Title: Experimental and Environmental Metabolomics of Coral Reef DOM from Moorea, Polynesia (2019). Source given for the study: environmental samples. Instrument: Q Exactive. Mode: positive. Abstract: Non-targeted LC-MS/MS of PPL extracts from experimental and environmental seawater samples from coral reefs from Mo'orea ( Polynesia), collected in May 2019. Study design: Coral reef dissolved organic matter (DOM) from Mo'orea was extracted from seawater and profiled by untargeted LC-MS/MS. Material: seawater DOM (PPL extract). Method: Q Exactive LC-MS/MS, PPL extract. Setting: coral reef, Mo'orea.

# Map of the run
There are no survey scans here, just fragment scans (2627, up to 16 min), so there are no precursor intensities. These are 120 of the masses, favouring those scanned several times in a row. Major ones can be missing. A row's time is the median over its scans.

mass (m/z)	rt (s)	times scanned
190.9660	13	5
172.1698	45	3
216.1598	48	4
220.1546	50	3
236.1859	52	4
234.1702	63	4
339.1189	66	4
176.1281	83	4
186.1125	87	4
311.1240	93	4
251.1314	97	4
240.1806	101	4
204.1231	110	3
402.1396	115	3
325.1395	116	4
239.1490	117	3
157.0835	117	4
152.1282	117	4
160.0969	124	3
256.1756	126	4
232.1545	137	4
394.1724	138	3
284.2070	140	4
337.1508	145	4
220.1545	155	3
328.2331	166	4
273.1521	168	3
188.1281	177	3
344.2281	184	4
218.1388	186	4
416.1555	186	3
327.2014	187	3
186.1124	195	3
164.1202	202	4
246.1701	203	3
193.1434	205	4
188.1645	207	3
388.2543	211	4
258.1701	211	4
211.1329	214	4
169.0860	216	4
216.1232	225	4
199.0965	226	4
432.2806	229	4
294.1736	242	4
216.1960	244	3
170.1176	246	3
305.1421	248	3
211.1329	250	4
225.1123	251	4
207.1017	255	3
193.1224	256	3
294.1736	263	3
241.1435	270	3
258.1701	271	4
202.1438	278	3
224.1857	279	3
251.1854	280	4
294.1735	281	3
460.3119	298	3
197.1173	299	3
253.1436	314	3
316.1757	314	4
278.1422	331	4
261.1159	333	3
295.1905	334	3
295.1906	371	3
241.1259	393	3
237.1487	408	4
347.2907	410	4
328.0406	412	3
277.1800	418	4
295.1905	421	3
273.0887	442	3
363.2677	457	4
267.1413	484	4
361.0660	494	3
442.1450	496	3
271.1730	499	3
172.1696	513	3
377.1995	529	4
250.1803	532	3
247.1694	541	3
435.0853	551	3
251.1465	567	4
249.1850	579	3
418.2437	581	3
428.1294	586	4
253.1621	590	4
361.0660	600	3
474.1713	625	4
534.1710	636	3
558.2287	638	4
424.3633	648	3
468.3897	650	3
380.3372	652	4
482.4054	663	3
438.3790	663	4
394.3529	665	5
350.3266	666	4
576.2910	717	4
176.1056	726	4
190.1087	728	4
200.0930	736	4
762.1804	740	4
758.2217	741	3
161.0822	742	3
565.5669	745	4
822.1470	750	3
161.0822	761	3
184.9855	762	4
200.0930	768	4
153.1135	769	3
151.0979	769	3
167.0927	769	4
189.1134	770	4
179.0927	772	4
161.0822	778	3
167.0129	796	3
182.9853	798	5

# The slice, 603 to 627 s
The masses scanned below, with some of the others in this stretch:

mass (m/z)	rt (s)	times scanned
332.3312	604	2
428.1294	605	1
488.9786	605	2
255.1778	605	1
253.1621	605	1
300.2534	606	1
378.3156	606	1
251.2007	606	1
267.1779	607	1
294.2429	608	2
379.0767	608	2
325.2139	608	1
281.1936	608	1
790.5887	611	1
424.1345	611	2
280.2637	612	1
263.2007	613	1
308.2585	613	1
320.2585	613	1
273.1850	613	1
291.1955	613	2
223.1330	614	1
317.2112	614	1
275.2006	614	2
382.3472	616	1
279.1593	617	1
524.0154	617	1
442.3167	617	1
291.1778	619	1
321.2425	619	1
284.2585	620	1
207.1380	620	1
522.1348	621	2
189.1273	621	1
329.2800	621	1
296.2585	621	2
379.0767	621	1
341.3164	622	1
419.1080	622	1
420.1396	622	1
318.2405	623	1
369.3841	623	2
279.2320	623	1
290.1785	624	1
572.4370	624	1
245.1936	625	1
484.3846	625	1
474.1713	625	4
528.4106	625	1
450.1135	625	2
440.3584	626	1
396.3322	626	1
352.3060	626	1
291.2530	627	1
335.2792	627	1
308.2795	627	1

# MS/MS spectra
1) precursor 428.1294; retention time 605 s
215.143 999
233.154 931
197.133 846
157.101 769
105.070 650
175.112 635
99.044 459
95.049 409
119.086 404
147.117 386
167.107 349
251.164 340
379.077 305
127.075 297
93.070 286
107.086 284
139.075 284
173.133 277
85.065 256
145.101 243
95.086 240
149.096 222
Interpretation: Candidate ion formulas, none certain: C17H22N3O10+, score 0.11; C13H28NNaO11P+, score 0.08. Small ions: 173.133 C13H17+, 167.107 C10H15O2+, 157.101 C12H13+, 149.096 C10H13O+, 147.117 C11H15+, 145.101 C11H13+, 139.075 C8H11O2+, 127.075 C7H11O2+, 119.086 C9H11+, 107.086 C8H11+, 105.070 C8H9+, 99.044 C5H7O2+, 95.086 C7H11+, 95.049 C6H7O+, 93.070 C7H9+, 85.065 C5H9O+.

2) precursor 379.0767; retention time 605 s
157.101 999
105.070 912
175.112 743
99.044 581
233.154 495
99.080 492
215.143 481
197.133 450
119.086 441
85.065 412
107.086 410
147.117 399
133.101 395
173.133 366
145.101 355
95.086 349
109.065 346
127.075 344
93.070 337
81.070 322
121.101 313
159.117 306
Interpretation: Candidate ion formulas, none certain: C19H20ClO4S+, score 0.11. Small ions: 173.133 C13H17+, 159.117 C12H15+, 157.101 C12H13+, 147.117 C11H15+, 145.101 C11H13+, 133.101 C10H13+, 127.075 C7H11O2+, 119.086 C9H11+, 109.065 C7H9O+, 107.086 C8H11+, 105.070 C8H9+, 99.080 C6H11O+, 99.044 C5H7O2+, 95.086 C7H11+, 93.070 C7H9+, 85.065 C5H9O+, 81.070 C6H9+.

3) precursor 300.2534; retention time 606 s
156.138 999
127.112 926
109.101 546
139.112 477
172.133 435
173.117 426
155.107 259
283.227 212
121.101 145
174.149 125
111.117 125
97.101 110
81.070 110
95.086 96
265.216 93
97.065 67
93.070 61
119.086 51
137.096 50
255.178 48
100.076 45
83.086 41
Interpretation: The ion is C17H34NO3+. (p = 0.99).
Fragment ions: 81.070: C6H9+; 83.086: C6H11+; 93.070: C7H9+; 95.086: C7H11+; 97.065: C6H9O+; 97.101: C7H13+; 100.076: C5H10NO+; 109.101: C8H13+; 111.117: C8H15+; 119.086: C9H11+; 127.112: C8H15O+; 137.096: C9H13O+; 139.112: C9H15O+; 155.107: C9H15O2+; 156.138: C9H18NO+; 172.133: C9H18NO2+; 173.117: C9H17O3+; 174.149: C9H20NO2+; 265.216: C17H29O2+; 283.227: C17H31O3+

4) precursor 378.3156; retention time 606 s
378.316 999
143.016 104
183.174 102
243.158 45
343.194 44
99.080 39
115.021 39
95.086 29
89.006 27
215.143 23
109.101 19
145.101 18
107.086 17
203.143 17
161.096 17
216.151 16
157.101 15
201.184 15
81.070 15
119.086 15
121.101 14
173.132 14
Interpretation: Small ions: 173.132 C13H17+, 157.101 C12H13+, 145.101 C11H13+, 119.086 C9H11+, 109.101 C8H13+, 107.086 C8H11+, 99.080 C6H11O+, 95.086 C7H11+, 81.070 C6H9+.

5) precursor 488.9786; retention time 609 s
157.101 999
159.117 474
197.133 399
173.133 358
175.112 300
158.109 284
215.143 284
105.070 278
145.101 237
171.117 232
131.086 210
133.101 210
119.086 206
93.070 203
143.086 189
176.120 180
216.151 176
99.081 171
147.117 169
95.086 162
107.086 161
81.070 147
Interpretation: Small ions: 173.133 C13H17+, 171.117 C13H15+, 159.117 C12H15+, 157.101 C12H13+, 147.117 C11H15+, 145.101 C11H13+, 143.086 C11H11+, 133.101 C10H13+, 131.086 C10H11+, 119.086 C9H11+, 107.086 C8H11+, 105.070 C8H9+, 99.081 C6H11O+, 95.086 C7H11+, 93.070 C7H9+, 81.070 C6H9+.

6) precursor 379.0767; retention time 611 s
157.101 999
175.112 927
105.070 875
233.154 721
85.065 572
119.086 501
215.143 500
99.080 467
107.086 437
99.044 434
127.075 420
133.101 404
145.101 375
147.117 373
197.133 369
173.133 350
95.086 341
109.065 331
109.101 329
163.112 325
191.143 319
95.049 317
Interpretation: Candidate ion formulas, none certain: C19H20ClO4S+, score 0.12. Small ions: 173.133 C13H17+, 163.112 C11H15O+, 157.101 C12H13+, 147.117 C11H15+, 145.101 C11H13+, 133.101 C10H13+, 127.075 C7H11O2+, 119.086 C9H11+, 109.101 C8H13+, 109.065 C7H9O+, 107.086 C8H11+, 105.070 C8H9+, 99.080 C6H11O+, 99.044 C5H7O2+, 95.086 C7H11+, 95.049 C6H7O+, 85.065 C5H9O+.

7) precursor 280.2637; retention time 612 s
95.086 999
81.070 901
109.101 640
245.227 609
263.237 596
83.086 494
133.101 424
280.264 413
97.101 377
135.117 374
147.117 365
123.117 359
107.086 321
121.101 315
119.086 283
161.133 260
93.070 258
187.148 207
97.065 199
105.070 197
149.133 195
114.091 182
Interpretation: Likely the lipid FA 18:2 amide (C18H33NO, [M+H]+). (p = 0.79).
Fragment ions: 81.070: C6H9+; 83.086: C6H11+; 93.070: C7H9+; 95.086: C7H11+; 97.065: C6H9O+; 97.101: C7H13+; 105.070: C8H9+; 107.086: C8H11+; 109.101: C8H13+; 114.091: C6H12NO+; 119.086: C9H11+; 123.117: C9H15+; 133.101: C10H13+; 135.117: C10H15+; 147.117: C11H15+; 149.133: C11H17+; 245.227: C18H29+; 263.237: C18H31O+; 280.264: C18H34NO+ (precursor)

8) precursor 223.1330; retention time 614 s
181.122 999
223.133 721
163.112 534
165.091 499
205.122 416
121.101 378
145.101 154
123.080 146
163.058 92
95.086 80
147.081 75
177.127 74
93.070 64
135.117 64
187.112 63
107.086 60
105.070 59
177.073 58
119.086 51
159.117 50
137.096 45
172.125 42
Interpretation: The ion is C13H19O3+. (p = 1.00).
Fragment ions: 93.070: C7H9+; 95.086: C7H11+; 105.070: C8H9+; 107.086: C8H11+; 119.086: C9H11+; 135.117: C10H15+; 137.096: C9H13O+; 145.101: C11H13+; 147.081: C10H11O+; 159.117: C12H15+; 163.112: C11H15O+; 165.091: C10H13O2+; 177.127: C12H17O+; 181.122: C11H17O2+; 187.112: C13H15O+; 205.122: C13H17O2+; 223.133: C13H19O3+ (precursor)

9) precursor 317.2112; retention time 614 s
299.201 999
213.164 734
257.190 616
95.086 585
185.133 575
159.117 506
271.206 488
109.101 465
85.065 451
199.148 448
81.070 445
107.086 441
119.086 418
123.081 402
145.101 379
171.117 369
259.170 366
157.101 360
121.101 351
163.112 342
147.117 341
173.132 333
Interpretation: The ion is C20H29O3+. (p = 1.00).
Fragment ions: 81.070: C6H9+; 85.065: C5H9O+; 95.086: C7H11+; 107.086: C8H11+; 109.101: C8H13+; 119.086: C9H11+; 145.101: C11H13+; 147.117: C11H15+; 157.101: C12H13+; 159.117: C12H15+; 163.112: C11H15O+; 171.117: C13H15+; 173.132: C13H17+; 185.133: C14H17+; 199.148: C15H19+; 213.164: C16H21+; 257.190: C18H25O+; 259.170: C17H23O2+; 271.206: C19H27O+; 299.201: C20H27O2+

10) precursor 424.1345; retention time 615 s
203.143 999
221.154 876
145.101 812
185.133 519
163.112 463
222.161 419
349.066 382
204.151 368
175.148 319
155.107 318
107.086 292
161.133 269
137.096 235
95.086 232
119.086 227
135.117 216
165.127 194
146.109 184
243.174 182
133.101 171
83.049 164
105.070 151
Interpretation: Candidate ion formulas, none certain: C14H28NNaO10P+, score 0.19. Small ions: 165.127 C11H17O+, 163.112 C11H15O+, 161.133 C12H17+, 155.107 C9H15O2+, 145.101 C11H13+, 137.096 C9H13O+, 135.117 C10H15+, 133.101 C10H13+, 119.086 C9H11+, 107.086 C8H11+, 105.070 C8H9+, 95.086 C7H11+, 83.049 C5H7O+.

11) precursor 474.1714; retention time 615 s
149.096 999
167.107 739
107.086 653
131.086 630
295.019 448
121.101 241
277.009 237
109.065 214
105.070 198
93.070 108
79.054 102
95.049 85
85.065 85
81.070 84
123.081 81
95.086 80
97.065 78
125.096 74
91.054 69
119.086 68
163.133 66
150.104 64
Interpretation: Candidate ion formulas, none certain: C31H24NO4+, score 0.08. Small ions: 167.107 C10H15O2+, 163.133 C8H19O3+, 149.096 C10H13O+, 131.086 C10H11+, 125.096 C8H13O+, 119.086 C9H11+, 109.065 C7H9O+, 107.086 C8H11+, 105.070 C8H9+, 97.065 C6H9O+, 95.086 C7H11+, 95.049 C6H7O+, 93.070 C7H9+, 91.054 C7H7+, 85.065 C5H9O+, 81.070 C6H9+, 79.054 C6H7+.

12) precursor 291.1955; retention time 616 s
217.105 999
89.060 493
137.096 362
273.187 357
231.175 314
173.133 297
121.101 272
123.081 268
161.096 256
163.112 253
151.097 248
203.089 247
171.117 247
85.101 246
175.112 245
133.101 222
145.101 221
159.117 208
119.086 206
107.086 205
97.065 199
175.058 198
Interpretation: C18H27O3+; most likely C18H26O3 as [M+H]+. No structure assigned. (p = 1.00).
Ranked candidates for C18H26O3 [M+H]+: Inocoterone acetate, CCC1=C2CCC3(C)C(OC(C)=O)CCC3C2CCC1=O: 28%; 15,16-bisnor-13-oxo-8(17),11Elabdadien-19-oic acid, C=C1CCC2C(C)(C(=O)O)CCCC2(C)C1C=CC(C)=O: 14%; COC(=O)C1(C)CCCC2(C)C(C=CC(C)=O)=CCCC12: 12%; COC(=O)C1(C)CCCC2(C)C3=C(CCC12)CC(=O)CC3: 10%; C=C1CCC2C(C(=O)OC)CCCC2(C)C1C=CC(C)=O: 7%; other: 29%
Fragment ions: 85.101: C6H13+; 97.065: C6H9O+; 107.086: C8H11+; 119.086: C9H11+; 133.101: C10H13+; 137.096: C9H13O+; 145.101: C11H13+; 159.117: C12H15+; 161.096: C11H13O+; 163.112: C11H15O+; 171.117: C13H15+; 173.133: C13H17+; 175.112: C12H15O+; 231.175: C16H23O+

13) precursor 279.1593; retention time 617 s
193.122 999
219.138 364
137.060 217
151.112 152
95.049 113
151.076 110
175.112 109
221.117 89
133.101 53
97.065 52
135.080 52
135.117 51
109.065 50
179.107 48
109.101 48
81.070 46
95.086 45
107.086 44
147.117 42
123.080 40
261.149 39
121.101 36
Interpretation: The ion is C16H23O4+. (p = 1.00).
Fragment ions: 81.070: C6H9+; 95.049: C6H7O+; 95.086: C7H11+; 97.065: C6H9O+; 107.086: C8H11+; 109.065: C7H9O+; 109.101: C8H13+; 133.101: C10H13+; 135.080: C9H11O+; 135.117: C10H15+; 137.060: C8H9O2+; 147.117: C11H15+; 151.076: C9H11O2+; 151.112: C10H15O+; 175.112: C12H15O+; 179.107: C11H15O2+; 193.122: C12H17O2+; 219.138: C14H19O2+; 221.117: C13H17O3+

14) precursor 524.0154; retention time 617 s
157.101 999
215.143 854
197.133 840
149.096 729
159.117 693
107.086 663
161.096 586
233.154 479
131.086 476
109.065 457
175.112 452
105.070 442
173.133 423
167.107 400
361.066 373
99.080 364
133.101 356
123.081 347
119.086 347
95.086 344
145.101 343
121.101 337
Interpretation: Candidate ion formulas, none certain: C15H21NNaO12P2S+, score 0.09. Small ions: 173.133 C13H17+, 167.107 C10H15O2+, 159.117 C12H15+, 157.101 C12H13+, 149.096 C10H13O+, 145.101 C11H13+, 133.101 C10H13+, 131.086 C10H11+, 119.086 C9H11+, 109.065 C7H9O+, 107.086 C8H11+, 105.070 C8H9+, 99.080 C6H11O+, 95.086 C7H11+.

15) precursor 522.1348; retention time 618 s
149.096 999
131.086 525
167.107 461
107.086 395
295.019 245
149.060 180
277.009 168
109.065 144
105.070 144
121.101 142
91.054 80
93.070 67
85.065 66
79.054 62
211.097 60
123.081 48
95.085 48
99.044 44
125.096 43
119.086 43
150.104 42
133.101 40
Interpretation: Small ions: 167.107 C10H15O2+, 149.096 C10H13O+, 131.086 C10H11+, 109.065 C7H9O+, 107.086 C8H11+, 105.070 C8H9+, 93.070 C7H9+, 91.054 C7H7+, 85.065 C5H9O+, 79.054 C6H7+.

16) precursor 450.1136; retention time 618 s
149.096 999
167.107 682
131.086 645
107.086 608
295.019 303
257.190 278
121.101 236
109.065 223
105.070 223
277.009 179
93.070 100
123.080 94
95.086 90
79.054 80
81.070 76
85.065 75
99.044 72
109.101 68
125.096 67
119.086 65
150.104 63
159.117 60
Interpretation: Candidate ion formulas, none certain: C28H17FNO4+, score 0.15; C22H25ClNO5S+, score 0.12. Small ions: 167.107 C10H15O2+, 159.117 C12H15+, 149.096 C10H13O+, 131.086 C10H11+, 125.096 C8H13O+, 119.086 C9H11+, 109.101 C8H13+, 109.065 C7H9O+, 107.086 C8H11+, 105.070 C8H9+, 99.044 C5H7O2+, 95.086 C7H11+, 93.070 C7H9+, 85.065 C5H9O+, 81.070 C6H9+, 79.054 C6H7+.

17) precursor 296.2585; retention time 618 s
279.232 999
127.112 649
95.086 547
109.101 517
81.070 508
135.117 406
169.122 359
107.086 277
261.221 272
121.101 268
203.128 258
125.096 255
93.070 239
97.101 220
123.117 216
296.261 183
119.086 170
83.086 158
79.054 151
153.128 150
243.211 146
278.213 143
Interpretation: The ion is C18H34NO2+. (p = 1.00). Likely class: Fatty Acyls.
Fragment ions: 79.054: C6H7+; 81.070: C6H9+; 83.086: C6H11+; 93.070: C7H9+; 95.086: C7H11+; 97.101: C7H13+; 107.086: C8H11+; 109.101: C8H13+; 119.086: C9H11+; 123.117: C9H15+; 125.096: C8H13O+; 127.112: C8H15O+; 135.117: C10H15+; 153.128: C10H17O+; 169.122: C10H17O2+; 243.211: C18H27+; 261.221: C18H29O+; 279.232: C18H31O2+; 296.261: C18H34NO2+ (precursor)

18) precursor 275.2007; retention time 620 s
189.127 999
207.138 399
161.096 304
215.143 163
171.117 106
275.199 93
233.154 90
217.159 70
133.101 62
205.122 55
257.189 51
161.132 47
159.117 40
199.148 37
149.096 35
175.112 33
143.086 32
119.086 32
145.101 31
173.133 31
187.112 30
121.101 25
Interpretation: The ion is C18H27O2+. (p = 1.00).
Fragment ions: 133.101: C10H13+; 159.117: C12H15+; 161.096: C11H13O+; 161.132: C12H17+; 171.117: C13H15+; 189.127: C13H17O+; 205.122: C13H17O2+; 207.138: C13H19O2+; 215.143: C15H19O+; 217.159: C15H21O+; 233.154: C15H21O2+; 275.199: C18H27O2+ (precursor)

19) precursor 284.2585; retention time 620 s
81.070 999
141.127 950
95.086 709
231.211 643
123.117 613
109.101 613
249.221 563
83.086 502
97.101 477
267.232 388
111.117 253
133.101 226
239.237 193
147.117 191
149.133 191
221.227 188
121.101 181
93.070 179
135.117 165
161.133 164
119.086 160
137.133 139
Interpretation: The ion is C17H34NO2+. (p = 1.00).
Fragment ions: 81.070: C6H9+; 83.086: C6H11+; 93.070: C7H9+; 95.086: C7H11+; 97.101: C7H13+; 109.101: C8H13+; 111.117: C8H15+; 119.086: C9H11+; 123.117: C9H15+; 133.101: C10H13+; 135.117: C10H15+; 137.133: C10H17+; 141.127: C9H17O+; 147.117: C11H15+; 149.133: C11H17+; 221.227: C16H29+; 231.211: C17H27+; 239.237: C16H31O+; 249.221: C17H29O+; 267.232: C17H31O2+

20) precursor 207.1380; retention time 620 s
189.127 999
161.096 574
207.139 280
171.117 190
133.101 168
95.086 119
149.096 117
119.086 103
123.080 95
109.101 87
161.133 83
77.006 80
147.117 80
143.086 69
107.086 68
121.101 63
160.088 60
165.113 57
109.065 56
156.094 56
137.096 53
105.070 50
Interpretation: The ion is C13H19O2+. (p = 1.00).
Fragment ions: 95.086: C7H11+; 105.070: C8H9+; 107.086: C8H11+; 109.065: C7H9O+; 109.101: C8H13+; 119.086: C9H11+; 133.101: C10H13+; 137.096: C9H13O+; 143.086: C11H11+; 147.117: C11H15+; 149.096: C10H13O+; 161.096: C11H13O+; 161.133: C12H17+; 171.117: C13H15+; 189.127: C13H17O+; 207.139: C13H19O2+ (precursor)

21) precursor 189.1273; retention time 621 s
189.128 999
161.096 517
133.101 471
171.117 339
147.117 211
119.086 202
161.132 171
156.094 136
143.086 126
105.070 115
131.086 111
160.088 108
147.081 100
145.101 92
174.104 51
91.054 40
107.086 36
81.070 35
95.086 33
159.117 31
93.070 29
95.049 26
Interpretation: The ion is C13H17O+. (p = 1.00).
Fragment ions: 81.070: C6H9+; 91.054: C7H7+; 93.070: C7H9+; 95.049: C6H7O+; 95.086: C7H11+; 105.070: C8H9+; 107.086: C8H11+; 119.086: C9H11+; 131.086: C10H11+; 133.101: C10H13+; 143.086: C11H11+; 145.101: C11H13+; 147.081: C10H11O+; 147.117: C11H15+; 156.094: C12H12+•; 159.117: C12H15+; 160.088: C11H12O+•; 161.096: C11H13O+; 161.132: C12H17+; 171.117: C13H15+; 189.128: C13H17O+ (precursor)

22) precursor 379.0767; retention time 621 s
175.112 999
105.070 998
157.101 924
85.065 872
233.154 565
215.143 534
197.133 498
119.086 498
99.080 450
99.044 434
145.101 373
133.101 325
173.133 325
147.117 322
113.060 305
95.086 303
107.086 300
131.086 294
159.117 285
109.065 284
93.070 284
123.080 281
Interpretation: Candidate ion formulas, none certain: C19H20ClO4S+, score 0.08. Small ions: 173.133 C13H17+, 159.117 C12H15+, 157.101 C12H13+, 147.117 C11H15+, 145.101 C11H13+, 133.101 C10H13+, 131.086 C10H11+, 119.086 C9H11+, 113.060 C6H9O2+, 109.065 C7H9O+, 107.086 C8H11+, 105.070 C8H9+, 99.080 C6H11O+, 99.044 C5H7O2+, 95.086 C7H11+, 93.070 C7H9+, 85.065 C5H9O+.

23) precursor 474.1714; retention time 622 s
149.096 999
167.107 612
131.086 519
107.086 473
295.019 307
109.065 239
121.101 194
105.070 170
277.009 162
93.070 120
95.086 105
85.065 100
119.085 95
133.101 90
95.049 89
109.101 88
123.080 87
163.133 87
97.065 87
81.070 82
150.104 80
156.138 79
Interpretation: Candidate ion formulas, none certain: C19H28N3O11+, score 0.19. Small ions: 167.107 C10H15O2+, 163.133 C8H19O3+, 156.138 C9H18NO+, 149.096 C10H13O+, 133.101 C10H13+, 131.086 C10H11+, 119.085 C9H11+, 109.101 C8H13+, 109.065 C7H9O+, 107.086 C8H11+, 105.070 C8H9+, 97.065 C6H9O+, 95.086 C7H11+, 95.049 C6H7O+, 93.070 C7H9+, 85.065 C5H9O+, 81.070 C6H9+.

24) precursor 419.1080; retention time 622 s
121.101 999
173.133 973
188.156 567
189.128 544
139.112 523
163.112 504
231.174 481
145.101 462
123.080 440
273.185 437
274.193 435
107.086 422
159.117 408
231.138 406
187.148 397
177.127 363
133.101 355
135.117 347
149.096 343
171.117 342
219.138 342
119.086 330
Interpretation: Candidate ion formulas, none certain: C19H24BrN4O2+, score 0.11. Small ions: 173.133 C13H17+, 171.117 C13H15+, 163.112 C11H15O+, 159.117 C12H15+, 149.096 C10H13O+, 145.101 C11H13+, 139.112 C9H15O+, 135.117 C10H15+, 133.101 C10H13+, 119.086 C9H11+, 107.086 C8H11+.

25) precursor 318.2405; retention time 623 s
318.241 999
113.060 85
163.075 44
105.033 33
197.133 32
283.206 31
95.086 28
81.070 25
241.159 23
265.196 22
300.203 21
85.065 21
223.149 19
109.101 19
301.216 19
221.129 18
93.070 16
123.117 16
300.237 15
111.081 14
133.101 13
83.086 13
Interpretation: A weak lead: FA 18:2;O amide, C18H33NO2, [M+Na]+. Another ion of the same compound would help confirm this. (p = 0.51).
Fragment ions: 81.070: C6H9+; 83.086: C6H11+; 85.065: C5H9O+; 93.070: C7H9+; 95.086: C7H11+; 105.033: C7H5O+; 109.101: C8H13+; 111.081: C7H11O+; 113.060: C6H9O2+; 123.117: C9H15+; 133.101: C10H13+; 318.241: C18H33NNaO2+ (precursor)

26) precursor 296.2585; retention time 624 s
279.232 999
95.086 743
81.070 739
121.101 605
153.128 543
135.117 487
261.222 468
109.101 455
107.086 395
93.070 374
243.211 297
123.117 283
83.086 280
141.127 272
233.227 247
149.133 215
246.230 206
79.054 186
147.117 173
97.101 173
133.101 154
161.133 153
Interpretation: Comes out with scan 25, and the two masses fit one molecule, C18H33NO2, as [M+Na]+ there and [M+H]+ here. So this ion is probably C18H34NO2+.
Fragment ions: 79.054: C6H7+; 81.070: C6H9+; 83.086: C6H11+; 93.070: C7H9+; 95.086: C7H11+; 97.101: C7H13+; 107.086: C8H11+; 109.101: C8H13+; 123.117: C9H15+; 133.101: C10H13+; 135.117: C10H15+; 141.127: C9H17O+; 147.117: C11H15+; 149.133: C11H17+; 153.128: C10H17O+; 161.133: C12H17+; 233.227: C17H29+; 243.211: C18H27+; 261.222: C18H29O+; 279.232: C18H31O2+

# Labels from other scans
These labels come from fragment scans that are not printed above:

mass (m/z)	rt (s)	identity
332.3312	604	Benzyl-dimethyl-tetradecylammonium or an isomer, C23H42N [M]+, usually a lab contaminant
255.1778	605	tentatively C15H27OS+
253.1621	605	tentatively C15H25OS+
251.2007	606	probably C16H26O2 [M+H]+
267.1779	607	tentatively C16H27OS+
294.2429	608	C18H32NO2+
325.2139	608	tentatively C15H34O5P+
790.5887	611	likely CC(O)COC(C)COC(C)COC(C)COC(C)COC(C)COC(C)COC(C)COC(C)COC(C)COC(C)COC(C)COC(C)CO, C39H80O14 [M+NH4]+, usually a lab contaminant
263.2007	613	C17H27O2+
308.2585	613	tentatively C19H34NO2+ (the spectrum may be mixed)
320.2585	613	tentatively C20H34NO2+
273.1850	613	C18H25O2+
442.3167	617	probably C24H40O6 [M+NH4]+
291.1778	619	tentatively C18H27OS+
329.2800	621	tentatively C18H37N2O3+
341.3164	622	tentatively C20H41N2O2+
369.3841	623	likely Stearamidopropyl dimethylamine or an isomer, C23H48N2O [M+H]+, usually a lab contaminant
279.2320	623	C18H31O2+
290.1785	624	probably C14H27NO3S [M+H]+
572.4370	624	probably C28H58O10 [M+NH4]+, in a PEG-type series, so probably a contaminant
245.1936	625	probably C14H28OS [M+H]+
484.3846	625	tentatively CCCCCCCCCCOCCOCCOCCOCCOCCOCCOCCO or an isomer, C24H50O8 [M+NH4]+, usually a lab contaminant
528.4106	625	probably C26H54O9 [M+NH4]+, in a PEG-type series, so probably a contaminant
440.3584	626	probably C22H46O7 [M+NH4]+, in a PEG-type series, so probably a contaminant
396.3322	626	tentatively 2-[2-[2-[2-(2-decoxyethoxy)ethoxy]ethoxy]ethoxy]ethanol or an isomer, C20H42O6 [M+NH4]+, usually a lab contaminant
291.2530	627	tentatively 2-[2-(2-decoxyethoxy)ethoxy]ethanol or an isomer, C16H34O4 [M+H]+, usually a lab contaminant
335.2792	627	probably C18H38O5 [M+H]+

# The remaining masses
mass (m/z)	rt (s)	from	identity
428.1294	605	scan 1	unknown
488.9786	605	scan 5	unknown
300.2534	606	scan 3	C17H34NO3+
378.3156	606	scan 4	unknown
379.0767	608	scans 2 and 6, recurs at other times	unknown (perhaps background, or a peak's tail)
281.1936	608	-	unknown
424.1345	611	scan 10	unknown
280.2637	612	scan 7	likely FA 18:2 amide, C18H33NO [M+H]+
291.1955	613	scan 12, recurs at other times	probably C18H26O3 [M+H]+ (perhaps background, or a peak's tail)
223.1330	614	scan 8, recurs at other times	C13H19O3+ (perhaps background, or a peak's tail)
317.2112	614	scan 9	C20H29O3+
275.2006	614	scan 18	C18H27O2+
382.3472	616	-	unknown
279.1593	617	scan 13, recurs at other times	C16H23O4+ (perhaps background, or a peak's tail)
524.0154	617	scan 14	unknown
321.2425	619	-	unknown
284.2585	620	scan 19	C17H34NO2+
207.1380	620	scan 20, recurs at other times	C13H19O2+ (perhaps background, or a peak's tail)
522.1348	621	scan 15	unknown
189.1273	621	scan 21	C13H17O+
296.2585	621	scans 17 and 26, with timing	probably [M+H]+ of the molecule that gives 318.2405 (tentatively FA 18:2;O amide)
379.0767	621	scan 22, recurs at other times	unknown (perhaps background, or a peak's tail)
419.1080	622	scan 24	unknown
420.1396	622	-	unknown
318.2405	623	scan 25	tentatively FA 18:2;O amide, C18H33NO2 [M+Na]+
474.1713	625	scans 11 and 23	unknown
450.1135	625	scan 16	unknown
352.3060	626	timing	probably [M+NH4]+ of the molecule that gives 335.2792 (C18H38O5)
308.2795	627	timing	probably [M+NH4]+ of the molecule that gives 291.2530 (tentatively 2-[2-(2-decoxyethoxy)ethoxy]ethanol or an isomer), usually a lab contaminant

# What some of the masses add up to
- At 623 s, 2 masses probably come from one molecule, tentatively FA 18:2;O amide (C18H33NO2): 318.2405 [M+Na]+ and 296.2585 [M+H]+.
- At 627 s, 2 masses probably come from one molecule, tentatively 2-[2-(2-decoxyethoxy)ethoxy]ethanol or an isomer (C16H34O4), usually a lab contaminant: 291.2530 [M+H]+ and 308.2795 [M+NH4]+.
- At 627 s, 2 masses probably come from one molecule, C18H38O5: 335.2792 [M+H]+ and 352.3060 [M+NH4]+.